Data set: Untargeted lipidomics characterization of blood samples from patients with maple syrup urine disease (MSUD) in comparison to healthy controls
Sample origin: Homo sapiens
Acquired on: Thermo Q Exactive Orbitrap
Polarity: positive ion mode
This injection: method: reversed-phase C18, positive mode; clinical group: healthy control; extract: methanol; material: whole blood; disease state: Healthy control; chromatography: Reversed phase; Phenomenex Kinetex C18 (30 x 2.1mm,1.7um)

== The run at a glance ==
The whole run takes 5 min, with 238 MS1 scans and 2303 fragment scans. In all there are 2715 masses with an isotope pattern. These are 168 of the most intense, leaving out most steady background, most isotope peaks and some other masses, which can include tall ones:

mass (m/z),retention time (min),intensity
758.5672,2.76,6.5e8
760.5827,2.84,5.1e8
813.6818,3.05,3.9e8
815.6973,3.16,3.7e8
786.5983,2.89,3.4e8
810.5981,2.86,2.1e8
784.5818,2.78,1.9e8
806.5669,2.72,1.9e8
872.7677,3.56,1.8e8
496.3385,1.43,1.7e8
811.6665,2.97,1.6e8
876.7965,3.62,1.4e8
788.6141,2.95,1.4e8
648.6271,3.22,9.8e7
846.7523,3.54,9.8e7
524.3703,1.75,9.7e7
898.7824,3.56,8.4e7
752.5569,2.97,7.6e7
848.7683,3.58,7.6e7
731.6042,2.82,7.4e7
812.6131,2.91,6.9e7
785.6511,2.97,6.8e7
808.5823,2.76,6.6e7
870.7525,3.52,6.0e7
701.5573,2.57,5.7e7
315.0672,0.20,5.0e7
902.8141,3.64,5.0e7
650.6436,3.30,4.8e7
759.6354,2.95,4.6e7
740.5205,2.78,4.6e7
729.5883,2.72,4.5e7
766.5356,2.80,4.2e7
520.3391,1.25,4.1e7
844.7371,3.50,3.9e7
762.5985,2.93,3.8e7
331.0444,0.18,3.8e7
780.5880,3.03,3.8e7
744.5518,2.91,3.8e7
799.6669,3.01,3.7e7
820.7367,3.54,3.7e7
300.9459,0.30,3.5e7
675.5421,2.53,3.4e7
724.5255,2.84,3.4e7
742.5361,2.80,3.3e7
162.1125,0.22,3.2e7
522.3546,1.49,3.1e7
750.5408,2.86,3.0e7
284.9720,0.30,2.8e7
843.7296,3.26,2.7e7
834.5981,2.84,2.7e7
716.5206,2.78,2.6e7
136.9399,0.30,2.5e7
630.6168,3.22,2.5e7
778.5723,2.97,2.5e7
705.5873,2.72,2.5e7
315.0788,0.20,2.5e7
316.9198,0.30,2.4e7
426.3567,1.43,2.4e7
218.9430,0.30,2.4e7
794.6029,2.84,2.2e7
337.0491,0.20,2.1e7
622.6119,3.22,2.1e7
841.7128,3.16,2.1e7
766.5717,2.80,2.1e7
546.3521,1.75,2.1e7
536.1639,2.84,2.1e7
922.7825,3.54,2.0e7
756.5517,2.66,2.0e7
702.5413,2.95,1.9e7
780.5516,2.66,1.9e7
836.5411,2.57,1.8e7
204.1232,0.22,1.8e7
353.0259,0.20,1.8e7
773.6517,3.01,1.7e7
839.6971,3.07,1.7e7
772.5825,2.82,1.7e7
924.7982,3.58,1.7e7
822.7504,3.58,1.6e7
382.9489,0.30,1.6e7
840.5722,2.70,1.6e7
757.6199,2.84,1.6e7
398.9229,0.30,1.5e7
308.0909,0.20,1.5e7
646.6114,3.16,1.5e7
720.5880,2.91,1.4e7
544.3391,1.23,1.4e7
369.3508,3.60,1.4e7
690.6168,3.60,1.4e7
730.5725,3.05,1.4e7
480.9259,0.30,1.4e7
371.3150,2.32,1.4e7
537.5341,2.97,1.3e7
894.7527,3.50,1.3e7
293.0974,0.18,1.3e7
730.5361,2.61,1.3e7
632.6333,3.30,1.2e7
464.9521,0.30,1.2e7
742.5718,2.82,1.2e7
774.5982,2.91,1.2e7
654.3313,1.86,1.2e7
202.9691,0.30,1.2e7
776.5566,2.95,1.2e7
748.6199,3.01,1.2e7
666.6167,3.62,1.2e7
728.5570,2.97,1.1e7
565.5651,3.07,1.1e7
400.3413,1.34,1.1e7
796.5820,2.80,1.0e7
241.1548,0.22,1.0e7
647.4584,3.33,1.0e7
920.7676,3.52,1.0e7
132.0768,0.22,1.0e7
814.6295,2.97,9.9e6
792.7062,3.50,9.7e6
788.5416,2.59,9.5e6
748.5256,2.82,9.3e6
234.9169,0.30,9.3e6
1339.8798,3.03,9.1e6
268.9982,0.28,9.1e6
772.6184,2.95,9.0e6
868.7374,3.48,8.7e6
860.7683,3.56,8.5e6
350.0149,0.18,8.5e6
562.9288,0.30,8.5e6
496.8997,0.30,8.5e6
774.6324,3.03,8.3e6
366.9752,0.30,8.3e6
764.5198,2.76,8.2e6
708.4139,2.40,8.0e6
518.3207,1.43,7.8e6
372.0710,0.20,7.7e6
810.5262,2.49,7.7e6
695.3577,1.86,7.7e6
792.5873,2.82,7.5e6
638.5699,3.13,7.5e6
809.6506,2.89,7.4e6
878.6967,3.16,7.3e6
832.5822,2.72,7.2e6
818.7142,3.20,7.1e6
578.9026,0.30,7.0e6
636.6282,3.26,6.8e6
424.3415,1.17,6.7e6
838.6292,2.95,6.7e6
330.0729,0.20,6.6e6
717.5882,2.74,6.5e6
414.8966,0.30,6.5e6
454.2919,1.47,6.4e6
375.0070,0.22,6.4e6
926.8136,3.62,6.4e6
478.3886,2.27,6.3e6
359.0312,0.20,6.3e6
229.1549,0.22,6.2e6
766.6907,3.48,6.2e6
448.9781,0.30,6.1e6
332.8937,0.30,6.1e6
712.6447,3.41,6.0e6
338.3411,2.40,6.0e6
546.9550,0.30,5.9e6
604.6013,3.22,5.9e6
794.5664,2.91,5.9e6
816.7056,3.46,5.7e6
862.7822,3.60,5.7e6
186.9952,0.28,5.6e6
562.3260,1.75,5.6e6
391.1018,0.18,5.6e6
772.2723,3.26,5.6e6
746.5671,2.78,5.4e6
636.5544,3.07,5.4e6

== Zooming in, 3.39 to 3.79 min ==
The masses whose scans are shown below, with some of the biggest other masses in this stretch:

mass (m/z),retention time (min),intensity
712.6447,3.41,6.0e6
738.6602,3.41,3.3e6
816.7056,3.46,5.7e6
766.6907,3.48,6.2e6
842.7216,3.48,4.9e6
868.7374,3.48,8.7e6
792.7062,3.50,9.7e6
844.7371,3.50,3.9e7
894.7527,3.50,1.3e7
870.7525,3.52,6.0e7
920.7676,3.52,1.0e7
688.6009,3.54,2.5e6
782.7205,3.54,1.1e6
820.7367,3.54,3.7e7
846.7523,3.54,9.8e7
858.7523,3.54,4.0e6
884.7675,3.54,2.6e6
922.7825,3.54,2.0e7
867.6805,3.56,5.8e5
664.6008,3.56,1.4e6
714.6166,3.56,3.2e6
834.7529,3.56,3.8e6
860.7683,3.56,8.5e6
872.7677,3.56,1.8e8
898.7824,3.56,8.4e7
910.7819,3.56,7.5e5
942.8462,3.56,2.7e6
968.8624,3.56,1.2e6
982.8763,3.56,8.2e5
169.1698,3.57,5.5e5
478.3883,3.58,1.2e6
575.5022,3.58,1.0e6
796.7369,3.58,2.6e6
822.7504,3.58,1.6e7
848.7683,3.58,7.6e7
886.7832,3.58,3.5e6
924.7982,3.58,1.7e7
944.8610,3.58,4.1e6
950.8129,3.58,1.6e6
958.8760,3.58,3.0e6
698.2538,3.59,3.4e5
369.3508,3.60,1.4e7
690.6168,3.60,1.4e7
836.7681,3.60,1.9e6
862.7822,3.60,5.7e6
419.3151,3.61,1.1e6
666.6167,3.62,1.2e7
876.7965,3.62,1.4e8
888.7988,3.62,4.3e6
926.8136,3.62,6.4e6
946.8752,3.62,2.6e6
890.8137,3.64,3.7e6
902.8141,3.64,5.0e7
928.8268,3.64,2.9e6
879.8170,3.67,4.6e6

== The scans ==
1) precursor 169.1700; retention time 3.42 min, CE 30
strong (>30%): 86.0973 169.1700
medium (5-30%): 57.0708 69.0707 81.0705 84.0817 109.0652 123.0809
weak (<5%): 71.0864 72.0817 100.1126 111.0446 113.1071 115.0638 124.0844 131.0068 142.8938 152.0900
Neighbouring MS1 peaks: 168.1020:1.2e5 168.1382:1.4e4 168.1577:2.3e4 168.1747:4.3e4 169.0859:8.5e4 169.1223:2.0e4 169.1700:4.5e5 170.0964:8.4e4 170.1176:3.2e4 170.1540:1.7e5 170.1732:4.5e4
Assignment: Likely formula C10H20N2 ([M+H]+, ion C10H21N2+). Confidence 0.73.
Fragment ions: 57.0708: C4H9+; 69.0707: C5H9+; 71.0864: C5H11+ loss of C5H10N2; 72.0817: C4H10N+ loss of C6H11N; 81.0705: C6H9+ loss of C4H12N2; 84.0817: C5H10N+ loss of C5H11N; 86.0973: C5H12N+ loss of C5H9N; 100.1126: C6H14N+ loss of C4H7N; 113.1071: C6H13N2+ loss of C4H8; 169.1700: C10H21N2+ precursor

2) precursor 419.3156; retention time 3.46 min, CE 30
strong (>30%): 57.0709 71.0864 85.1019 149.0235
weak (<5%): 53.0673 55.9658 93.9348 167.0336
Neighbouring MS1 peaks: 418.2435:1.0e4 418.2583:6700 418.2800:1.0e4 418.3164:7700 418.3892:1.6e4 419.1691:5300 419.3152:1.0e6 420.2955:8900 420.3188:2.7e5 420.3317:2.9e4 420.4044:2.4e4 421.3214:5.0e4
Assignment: Tentative formulas, best first: C26H43O4+ 0.89. The first would be C26H42O4 as [M+H]+. Under C26H43O4+: fragment formulas: 149.0235 C8H5O3+, 85.1019 C6H13+, 71.0864 C5H11+, 57.0709 C4H9+.

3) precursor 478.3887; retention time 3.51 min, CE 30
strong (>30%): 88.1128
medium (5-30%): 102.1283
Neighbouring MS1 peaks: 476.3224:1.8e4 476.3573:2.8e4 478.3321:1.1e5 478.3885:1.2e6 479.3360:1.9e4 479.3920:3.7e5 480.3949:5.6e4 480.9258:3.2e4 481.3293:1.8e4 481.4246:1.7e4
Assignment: Ion formula probably C29H52NO4+. Confidence 0.88. Class: Steroids and steroid derivatives.
Fragment ions: 88.1128: C5H14N+; 102.1283: C6H16N+

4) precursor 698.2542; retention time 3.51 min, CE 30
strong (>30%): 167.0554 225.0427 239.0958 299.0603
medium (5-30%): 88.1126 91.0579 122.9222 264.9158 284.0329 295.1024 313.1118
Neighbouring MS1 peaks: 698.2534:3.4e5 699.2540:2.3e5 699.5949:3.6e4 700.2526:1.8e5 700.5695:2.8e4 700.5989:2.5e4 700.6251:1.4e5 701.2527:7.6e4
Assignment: Likely siloxane background ion. Confidence 0.95.

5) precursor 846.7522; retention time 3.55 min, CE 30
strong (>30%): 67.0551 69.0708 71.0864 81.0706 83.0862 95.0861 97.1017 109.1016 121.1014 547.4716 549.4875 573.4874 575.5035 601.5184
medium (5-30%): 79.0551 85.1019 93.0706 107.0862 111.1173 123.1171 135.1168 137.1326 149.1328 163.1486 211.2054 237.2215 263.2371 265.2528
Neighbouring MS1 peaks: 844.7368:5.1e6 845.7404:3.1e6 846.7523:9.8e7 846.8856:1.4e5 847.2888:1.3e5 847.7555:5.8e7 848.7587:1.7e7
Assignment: [M+NH4]+ of TG 50:3, C53H96O6 (rule-based lipid annotation).
Fragment ions: 67.0551: C5H7+; 69.0708: C5H9+; 71.0864: C5H11+; 79.0551: C6H7+; 81.0706: C6H9+; 83.0862: C6H11+; 85.1019: C6H13+; 93.0706: C7H9+; 95.0861: C7H11+; 97.1017: C7H13+; 107.0862: C8H11+; 109.1016: C8H13+; 111.1173: C8H15+; 121.1014: C9H13+; 123.1171: C9H15+; 135.1168: C10H15+; 137.1326: C10H17+; 149.1328: C11H17+; 163.1486: C12H19+; 237.2215: C16H29O+; 263.2371: C18H31O+; 265.2528: C18H33O+; 575.5035: C37H67O4+

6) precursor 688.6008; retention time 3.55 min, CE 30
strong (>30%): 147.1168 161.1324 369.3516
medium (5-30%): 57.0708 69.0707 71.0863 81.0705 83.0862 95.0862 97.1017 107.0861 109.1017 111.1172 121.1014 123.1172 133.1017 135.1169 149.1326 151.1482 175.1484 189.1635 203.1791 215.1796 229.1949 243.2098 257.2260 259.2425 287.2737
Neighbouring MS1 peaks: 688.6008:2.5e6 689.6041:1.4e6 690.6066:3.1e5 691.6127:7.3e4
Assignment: Lipid: CE 20:5 (C47H74O2, [M+NH4]+).
Fragment ions: 57.0708: C4H9+; 69.0707: C5H9+; 71.0863: C5H11+; 81.0705: C6H9+; 83.0862: C6H11+; 95.0862: C7H11+; 97.1017: C7H13+; 107.0861: C8H11+; 109.1017: C8H13+; 111.1172: C8H15+; 121.1014: C9H13+; 123.1172: C9H15+; 133.1017: C10H13+; 135.1169: C10H15+; 147.1168: C11H15+; 149.1326: C11H17+; 151.1482: C11H19+; 161.1324: C12H17+; 175.1484: C13H19+; 215.1796: C16H23+; 259.2425: C19H31+; 287.2737: C21H35+; 369.3516: C27H45+

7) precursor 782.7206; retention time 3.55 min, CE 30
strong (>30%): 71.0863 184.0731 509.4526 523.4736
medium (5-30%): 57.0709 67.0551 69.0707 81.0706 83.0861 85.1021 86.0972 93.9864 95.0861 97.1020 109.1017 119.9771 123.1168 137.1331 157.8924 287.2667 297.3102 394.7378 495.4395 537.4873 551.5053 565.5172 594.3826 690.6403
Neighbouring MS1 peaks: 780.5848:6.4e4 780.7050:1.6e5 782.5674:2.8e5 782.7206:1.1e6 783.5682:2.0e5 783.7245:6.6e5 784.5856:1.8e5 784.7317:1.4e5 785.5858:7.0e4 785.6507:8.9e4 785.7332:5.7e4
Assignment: triacylglycerol; TG 45:0; C48H92O6; [M+NH4]+. Sum composition; the individual chains are not resolved.
Fragment ions: 57.0709: C4H9+; 67.0551: C5H7+; 69.0707: C5H9+; 71.0863: C5H11+; 81.0706: C6H9+; 83.0861: C6H11+; 85.1021: C6H13+; 95.0861: C7H11+; 97.1020: C7H13+; 109.1017: C8H13+; 123.1168: C9H15+; 137.1331: C10H17+; 523.4736: C33H63O4+; 551.5053: C35H67O4+

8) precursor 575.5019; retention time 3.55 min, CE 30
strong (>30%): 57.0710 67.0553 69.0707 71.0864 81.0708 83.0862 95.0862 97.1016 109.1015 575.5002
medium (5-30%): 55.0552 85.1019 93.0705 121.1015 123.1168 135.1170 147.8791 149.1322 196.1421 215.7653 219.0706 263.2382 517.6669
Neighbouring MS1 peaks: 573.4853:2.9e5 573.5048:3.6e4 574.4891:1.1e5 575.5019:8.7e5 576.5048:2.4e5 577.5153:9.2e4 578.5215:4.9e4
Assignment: Formula only (level 4): ion C37H67O4+; adduct uncertain.
Fragment ions: 55.0552: C4H7+; 57.0710: C4H9+; 67.0553: C5H7+; 69.0707: C5H9+; 71.0864: C5H11+; 81.0708: C6H9+; 83.0862: C6H11+; 85.1019: C6H13+; 93.0705: C7H9+; 95.0862: C7H11+; 97.1016: C7H13+; 109.1015: C8H13+; 121.1015: C9H13+; 123.1168: C9H15+; 135.1170: C10H15+; 149.1322: C11H17+; 263.2382: C18H31O+; 575.5002: C37H67O4+ precursor

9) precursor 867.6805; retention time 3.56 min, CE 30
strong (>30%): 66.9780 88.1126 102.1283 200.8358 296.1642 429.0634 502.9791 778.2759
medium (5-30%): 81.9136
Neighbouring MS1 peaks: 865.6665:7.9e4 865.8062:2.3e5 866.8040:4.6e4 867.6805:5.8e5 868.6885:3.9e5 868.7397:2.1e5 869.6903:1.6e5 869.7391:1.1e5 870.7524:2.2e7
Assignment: The ion is C53H96KO6+. This ion alone may not settle the call. Some main peaks are unassigned, so the spectrum may be mixed.

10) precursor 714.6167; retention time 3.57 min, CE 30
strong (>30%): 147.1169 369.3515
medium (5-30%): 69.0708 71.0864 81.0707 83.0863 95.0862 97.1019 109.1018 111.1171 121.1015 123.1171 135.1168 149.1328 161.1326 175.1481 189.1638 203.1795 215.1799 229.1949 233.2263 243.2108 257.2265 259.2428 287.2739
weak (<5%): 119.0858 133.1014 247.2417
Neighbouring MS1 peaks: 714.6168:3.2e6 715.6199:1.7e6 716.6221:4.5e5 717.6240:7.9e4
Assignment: Lipid: CE 22:6 (C49H76O2, [M+NH4]+).
Fragment ions: 69.0708: C5H9+; 71.0864: C5H11+; 81.0707: C6H9+; 83.0863: C6H11+; 95.0862: C7H11+; 97.1019: C7H13+; 109.1018: C8H13+; 111.1171: C8H15+; 119.0858: C9H11+; 121.1015: C9H13+; 123.1171: C9H15+; 133.1014: C10H13+; 135.1168: C10H15+; 147.1169: C11H15+; 149.1328: C11H17+; 161.1326: C12H17+; 175.1481: C13H19+; 189.1638: C14H21+; 203.1795: C15H23+; 215.1799: C16H23+; 243.2108: C18H27+; 257.2265: C19H29+; 259.2428: C19H31+; 287.2739: C21H35+; 369.3515: C27H45+

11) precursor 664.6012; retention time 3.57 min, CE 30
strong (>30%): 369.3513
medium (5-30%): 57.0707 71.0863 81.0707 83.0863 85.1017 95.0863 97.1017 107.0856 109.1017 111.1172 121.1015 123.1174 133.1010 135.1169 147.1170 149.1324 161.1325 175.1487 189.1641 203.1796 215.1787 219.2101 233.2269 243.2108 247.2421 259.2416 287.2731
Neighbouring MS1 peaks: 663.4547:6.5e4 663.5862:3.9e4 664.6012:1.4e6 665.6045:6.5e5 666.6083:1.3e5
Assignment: [M+NH4]+ of CE 18:3, C45H74O2 (rule-based lipid annotation).
Fragment ions: 57.0707: C4H9+; 71.0863: C5H11+; 81.0707: C6H9+; 83.0863: C6H11+; 85.1017: C6H13+; 95.0863: C7H11+; 97.1017: C7H13+; 107.0856: C8H11+; 109.1017: C8H13+; 111.1172: C8H15+; 121.1015: C9H13+; 123.1174: C9H15+; 133.1010: C10H13+; 135.1169: C10H15+; 147.1170: C11H15+; 149.1324: C11H17+; 161.1325: C12H17+; 175.1487: C13H19+; 189.1641: C14H21+; 203.1796: C15H23+; 233.2269: C17H29+; 243.2108: C18H27+; 247.2421: C18H31+

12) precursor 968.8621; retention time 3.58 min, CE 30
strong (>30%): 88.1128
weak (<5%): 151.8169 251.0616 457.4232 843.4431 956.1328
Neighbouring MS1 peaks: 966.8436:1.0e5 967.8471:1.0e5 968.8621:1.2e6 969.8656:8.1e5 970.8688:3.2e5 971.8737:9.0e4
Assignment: Ion formula probably C62H114NO6+. Confidence 0.72.

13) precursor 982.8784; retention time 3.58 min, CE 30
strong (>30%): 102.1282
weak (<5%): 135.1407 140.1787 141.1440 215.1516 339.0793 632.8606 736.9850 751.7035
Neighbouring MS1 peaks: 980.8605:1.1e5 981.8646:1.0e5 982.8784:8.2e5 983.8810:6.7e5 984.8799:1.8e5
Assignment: Ion formula probably C63H116NO6+. Confidence 0.83. Class: Glycerolipids.

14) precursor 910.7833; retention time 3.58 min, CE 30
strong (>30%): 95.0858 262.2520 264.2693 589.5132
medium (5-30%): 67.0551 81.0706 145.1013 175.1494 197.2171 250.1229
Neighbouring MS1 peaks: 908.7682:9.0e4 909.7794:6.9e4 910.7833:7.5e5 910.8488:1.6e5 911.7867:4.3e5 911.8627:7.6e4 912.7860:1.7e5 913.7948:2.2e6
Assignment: The ion is C56H105NNaO6+. This ion alone may not settle the call. Confidence 0.97.
Fragment ions: 67.0551: C5H7+; 81.0706: C6H9+; 95.0858: C7H11+; 145.1013: C11H13+; 175.1494: C13H19+; 250.1229: C17H16NO+; 262.2520: C16H33NNa+; 264.2693: C18H34N+

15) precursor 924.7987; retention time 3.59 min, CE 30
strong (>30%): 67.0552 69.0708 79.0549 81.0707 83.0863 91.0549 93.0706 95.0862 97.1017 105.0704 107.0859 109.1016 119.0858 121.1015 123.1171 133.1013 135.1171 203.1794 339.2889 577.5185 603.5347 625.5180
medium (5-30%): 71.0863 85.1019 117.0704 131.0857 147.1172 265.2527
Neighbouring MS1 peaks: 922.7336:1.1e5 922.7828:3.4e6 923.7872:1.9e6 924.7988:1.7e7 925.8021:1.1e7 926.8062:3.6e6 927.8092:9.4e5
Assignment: triacylglycerol; TG 56:6; C59H102O6; [M+NH4]+.
Fragment ions: 67.0552: C5H7+; 69.0708: C5H9+; 71.0863: C5H11+; 79.0549: C6H7+; 81.0707: C6H9+; 83.0863: C6H11+; 85.1019: C6H13+; 91.0549: C7H7+; 93.0706: C7H9+; 95.0862: C7H11+; 97.1017: C7H13+; 105.0704: C8H9+; 107.0859: C8H11+; 109.1016: C8H13+; 117.0704: C9H9+; 119.0858: C9H11+; 121.1015: C9H13+; 123.1171: C9H15+; 131.0857: C10H11+; 133.1013: C10H13+; 135.1171: C10H15+; 147.1172: C11H15+; 203.1794: C15H23+; 265.2527: C18H33O+; 603.5347: C39H71O4+

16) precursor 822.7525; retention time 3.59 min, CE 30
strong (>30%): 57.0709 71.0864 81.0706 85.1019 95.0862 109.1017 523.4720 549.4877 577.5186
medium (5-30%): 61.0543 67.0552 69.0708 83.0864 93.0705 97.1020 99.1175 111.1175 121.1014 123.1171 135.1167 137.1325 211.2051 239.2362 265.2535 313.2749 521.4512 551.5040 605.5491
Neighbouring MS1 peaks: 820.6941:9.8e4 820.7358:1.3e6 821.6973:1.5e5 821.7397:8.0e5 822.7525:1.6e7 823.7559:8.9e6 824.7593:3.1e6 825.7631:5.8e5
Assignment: Lipid: TG 48:1 (C51H96O6, [M+NH4]+). Sum composition; the individual chains are not resolved.
Fragment ions: 57.0709: C4H9+; 67.0552: C5H7+; 69.0708: C5H9+; 71.0864: C5H11+; 81.0706: C6H9+; 83.0864: C6H11+; 85.1019: C6H13+; 93.0705: C7H9+; 95.0862: C7H11+; 97.1020: C7H13+; 99.1175: C7H15+; 109.1017: C8H13+; 111.1175: C8H15+; 121.1014: C9H13+; 123.1171: C9H15+; 135.1167: C10H15+; 137.1325: C10H17+; 265.2535: C18H33O+; 313.2749: C19H37O3+; 523.4720: C33H63O4+; 549.4877: C35H65O4+; 551.5040: C35H67O4+

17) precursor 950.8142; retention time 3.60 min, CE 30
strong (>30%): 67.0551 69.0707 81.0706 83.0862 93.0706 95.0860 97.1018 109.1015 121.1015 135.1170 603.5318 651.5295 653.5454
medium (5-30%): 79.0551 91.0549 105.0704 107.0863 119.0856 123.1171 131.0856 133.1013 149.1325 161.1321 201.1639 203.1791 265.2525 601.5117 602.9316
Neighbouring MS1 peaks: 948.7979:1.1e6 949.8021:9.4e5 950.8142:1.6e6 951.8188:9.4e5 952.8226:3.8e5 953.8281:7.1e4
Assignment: The ion is C61H108NO6+. Confidence 1.00. Class: Glycerolipids.
Fragment ions: 67.0551: C5H7+; 69.0707: C5H9+; 79.0551: C6H7+; 81.0706: C6H9+; 83.0862: C6H11+; 91.0549: C7H7+; 93.0706: C7H9+; 95.0860: C7H11+; 97.1018: C7H13+; 105.0704: C8H9+; 107.0863: C8H11+; 109.1015: C8H13+; 119.0856: C9H11+; 121.1015: C9H13+; 123.1171: C9H15+; 131.0856: C10H11+; 133.1013: C10H13+; 135.1170: C10H15+; 149.1325: C11H17+; 201.1639: C15H21+; 265.2525: C18H33O+; 601.5117: C38H67NO4+•

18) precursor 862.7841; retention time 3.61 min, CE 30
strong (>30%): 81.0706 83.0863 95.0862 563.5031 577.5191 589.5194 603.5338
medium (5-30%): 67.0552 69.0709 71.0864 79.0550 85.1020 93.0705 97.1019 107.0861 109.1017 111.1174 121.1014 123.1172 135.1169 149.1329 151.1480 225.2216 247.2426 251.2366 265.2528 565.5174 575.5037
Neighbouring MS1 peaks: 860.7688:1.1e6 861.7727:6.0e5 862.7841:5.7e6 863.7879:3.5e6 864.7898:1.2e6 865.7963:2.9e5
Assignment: Level 3: TG 51:2 | C54H100O6 | [M+NH4]+.
Fragment ions: 67.0552: C5H7+; 69.0709: C5H9+; 71.0864: C5H11+; 79.0550: C6H7+; 81.0706: C6H9+; 83.0863: C6H11+; 85.1020: C6H13+; 93.0705: C7H9+; 95.0862: C7H11+; 97.1019: C7H13+; 107.0861: C8H11+; 109.1017: C8H13+; 111.1174: C8H15+; 121.1014: C9H13+; 123.1172: C9H15+; 135.1169: C10H15+; 149.1329: C11H17+; 151.1480: C11H19+; 225.2216: C15H29O+; 247.2426: C18H31+; 265.2528: C18H33O+; 575.5037: C37H67O4+; 577.5191: C37H69O4+; 589.5194: C38H69O4+

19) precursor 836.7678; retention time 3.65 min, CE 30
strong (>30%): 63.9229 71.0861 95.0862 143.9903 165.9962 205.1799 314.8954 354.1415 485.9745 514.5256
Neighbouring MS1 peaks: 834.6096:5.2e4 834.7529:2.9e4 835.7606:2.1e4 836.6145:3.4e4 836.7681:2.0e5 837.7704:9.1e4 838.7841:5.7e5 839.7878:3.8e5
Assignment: Ion formula probably C52H102NO6+.

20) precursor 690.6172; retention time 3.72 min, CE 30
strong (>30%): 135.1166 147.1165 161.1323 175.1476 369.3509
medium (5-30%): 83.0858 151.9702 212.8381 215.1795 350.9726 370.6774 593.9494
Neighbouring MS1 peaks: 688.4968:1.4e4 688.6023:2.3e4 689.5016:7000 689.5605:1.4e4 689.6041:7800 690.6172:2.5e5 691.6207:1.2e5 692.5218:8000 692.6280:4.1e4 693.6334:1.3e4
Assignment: Lipid: CE 20:4 (C47H76O2, [M+NH4]+).
Fragment ions: 83.0858: C6H11+; 135.1166: C10H15+; 161.1323: C12H17+; 215.1795: C16H23+

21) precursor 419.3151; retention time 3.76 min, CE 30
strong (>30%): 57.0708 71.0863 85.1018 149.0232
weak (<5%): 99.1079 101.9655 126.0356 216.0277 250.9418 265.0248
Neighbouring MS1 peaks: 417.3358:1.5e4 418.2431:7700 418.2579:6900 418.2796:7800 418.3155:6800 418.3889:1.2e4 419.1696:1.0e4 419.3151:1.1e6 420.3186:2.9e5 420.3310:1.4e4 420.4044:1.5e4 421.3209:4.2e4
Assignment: Ion C26H43O4+; neutral C26H42O4, RDBE 6; structure open.
Fragment ions: 57.0708: C4H9+; 71.0863: C5H11+; 85.1018: C6H13+; 149.0232: C8H5O3+

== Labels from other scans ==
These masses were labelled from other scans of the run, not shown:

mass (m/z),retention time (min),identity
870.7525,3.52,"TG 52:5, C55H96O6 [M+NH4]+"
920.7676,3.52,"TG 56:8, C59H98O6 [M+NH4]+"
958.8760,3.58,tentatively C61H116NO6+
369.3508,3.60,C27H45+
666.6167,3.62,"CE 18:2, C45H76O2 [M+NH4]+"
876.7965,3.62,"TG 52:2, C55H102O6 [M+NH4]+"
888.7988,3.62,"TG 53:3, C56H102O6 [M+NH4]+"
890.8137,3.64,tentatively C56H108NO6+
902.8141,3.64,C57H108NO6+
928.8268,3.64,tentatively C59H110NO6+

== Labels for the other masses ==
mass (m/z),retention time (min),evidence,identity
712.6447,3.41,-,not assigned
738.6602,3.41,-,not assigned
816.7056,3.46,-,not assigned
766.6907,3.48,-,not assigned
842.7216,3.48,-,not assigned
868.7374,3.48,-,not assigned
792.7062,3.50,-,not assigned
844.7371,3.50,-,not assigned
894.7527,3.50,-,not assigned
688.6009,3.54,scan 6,"CE 20:5, C47H74O2 [M+NH4]+"
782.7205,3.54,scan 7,"TG 45:0, C48H92O6 [M+NH4]+"
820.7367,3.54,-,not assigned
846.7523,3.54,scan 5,"TG 50:3, C53H96O6 [M+NH4]+"
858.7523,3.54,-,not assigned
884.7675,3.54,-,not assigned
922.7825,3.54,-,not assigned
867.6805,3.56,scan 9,probably C53H96KO6+ (the spectrum may be mixed)
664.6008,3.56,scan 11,"CE 18:3, C45H74O2 [M+NH4]+"
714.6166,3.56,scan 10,"CE 22:6, C49H76O2 [M+NH4]+"
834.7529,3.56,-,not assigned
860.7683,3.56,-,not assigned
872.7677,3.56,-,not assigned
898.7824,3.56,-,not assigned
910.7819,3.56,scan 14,probably C56H105NNaO6+
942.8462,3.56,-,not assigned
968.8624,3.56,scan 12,tentatively C62H114NO6+
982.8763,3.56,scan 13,tentatively C63H116NO6+
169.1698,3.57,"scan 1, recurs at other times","probably C10H20N2 [M+H]+ (perhaps background, or a peak's tail)"
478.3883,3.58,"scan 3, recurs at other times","tentatively C29H52NO4+ (perhaps background, or a peak's tail)"
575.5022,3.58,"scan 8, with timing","C37H67O4+, probably an in-source fragment of the molecule that gives 862.7822 (TG 51:2)"
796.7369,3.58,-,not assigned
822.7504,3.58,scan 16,"TG 48:1, C51H96O6 [M+NH4]+"
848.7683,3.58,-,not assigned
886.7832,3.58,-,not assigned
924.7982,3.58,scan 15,"TG 56:6, C59H102O6 [M+NH4]+"
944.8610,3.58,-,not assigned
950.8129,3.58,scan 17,C61H108NO6+
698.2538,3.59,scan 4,probably a siloxane background ion
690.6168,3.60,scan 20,"CE 20:4, C47H76O2 [M+NH4]+"
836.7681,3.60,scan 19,tentatively C52H102NO6+
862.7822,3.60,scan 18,"TG 51:2, C54H100O6 [M+NH4]+"
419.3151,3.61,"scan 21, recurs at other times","C26H43O4+ (perhaps background, or a peak's tail)"
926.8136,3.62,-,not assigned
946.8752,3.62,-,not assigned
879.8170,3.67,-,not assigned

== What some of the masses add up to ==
- At 3.60 min, 2 masses probably come from one molecule, TG 51:2 (C54H100O6): 862.7822 [M+NH4]+ and 575.5022 fragment.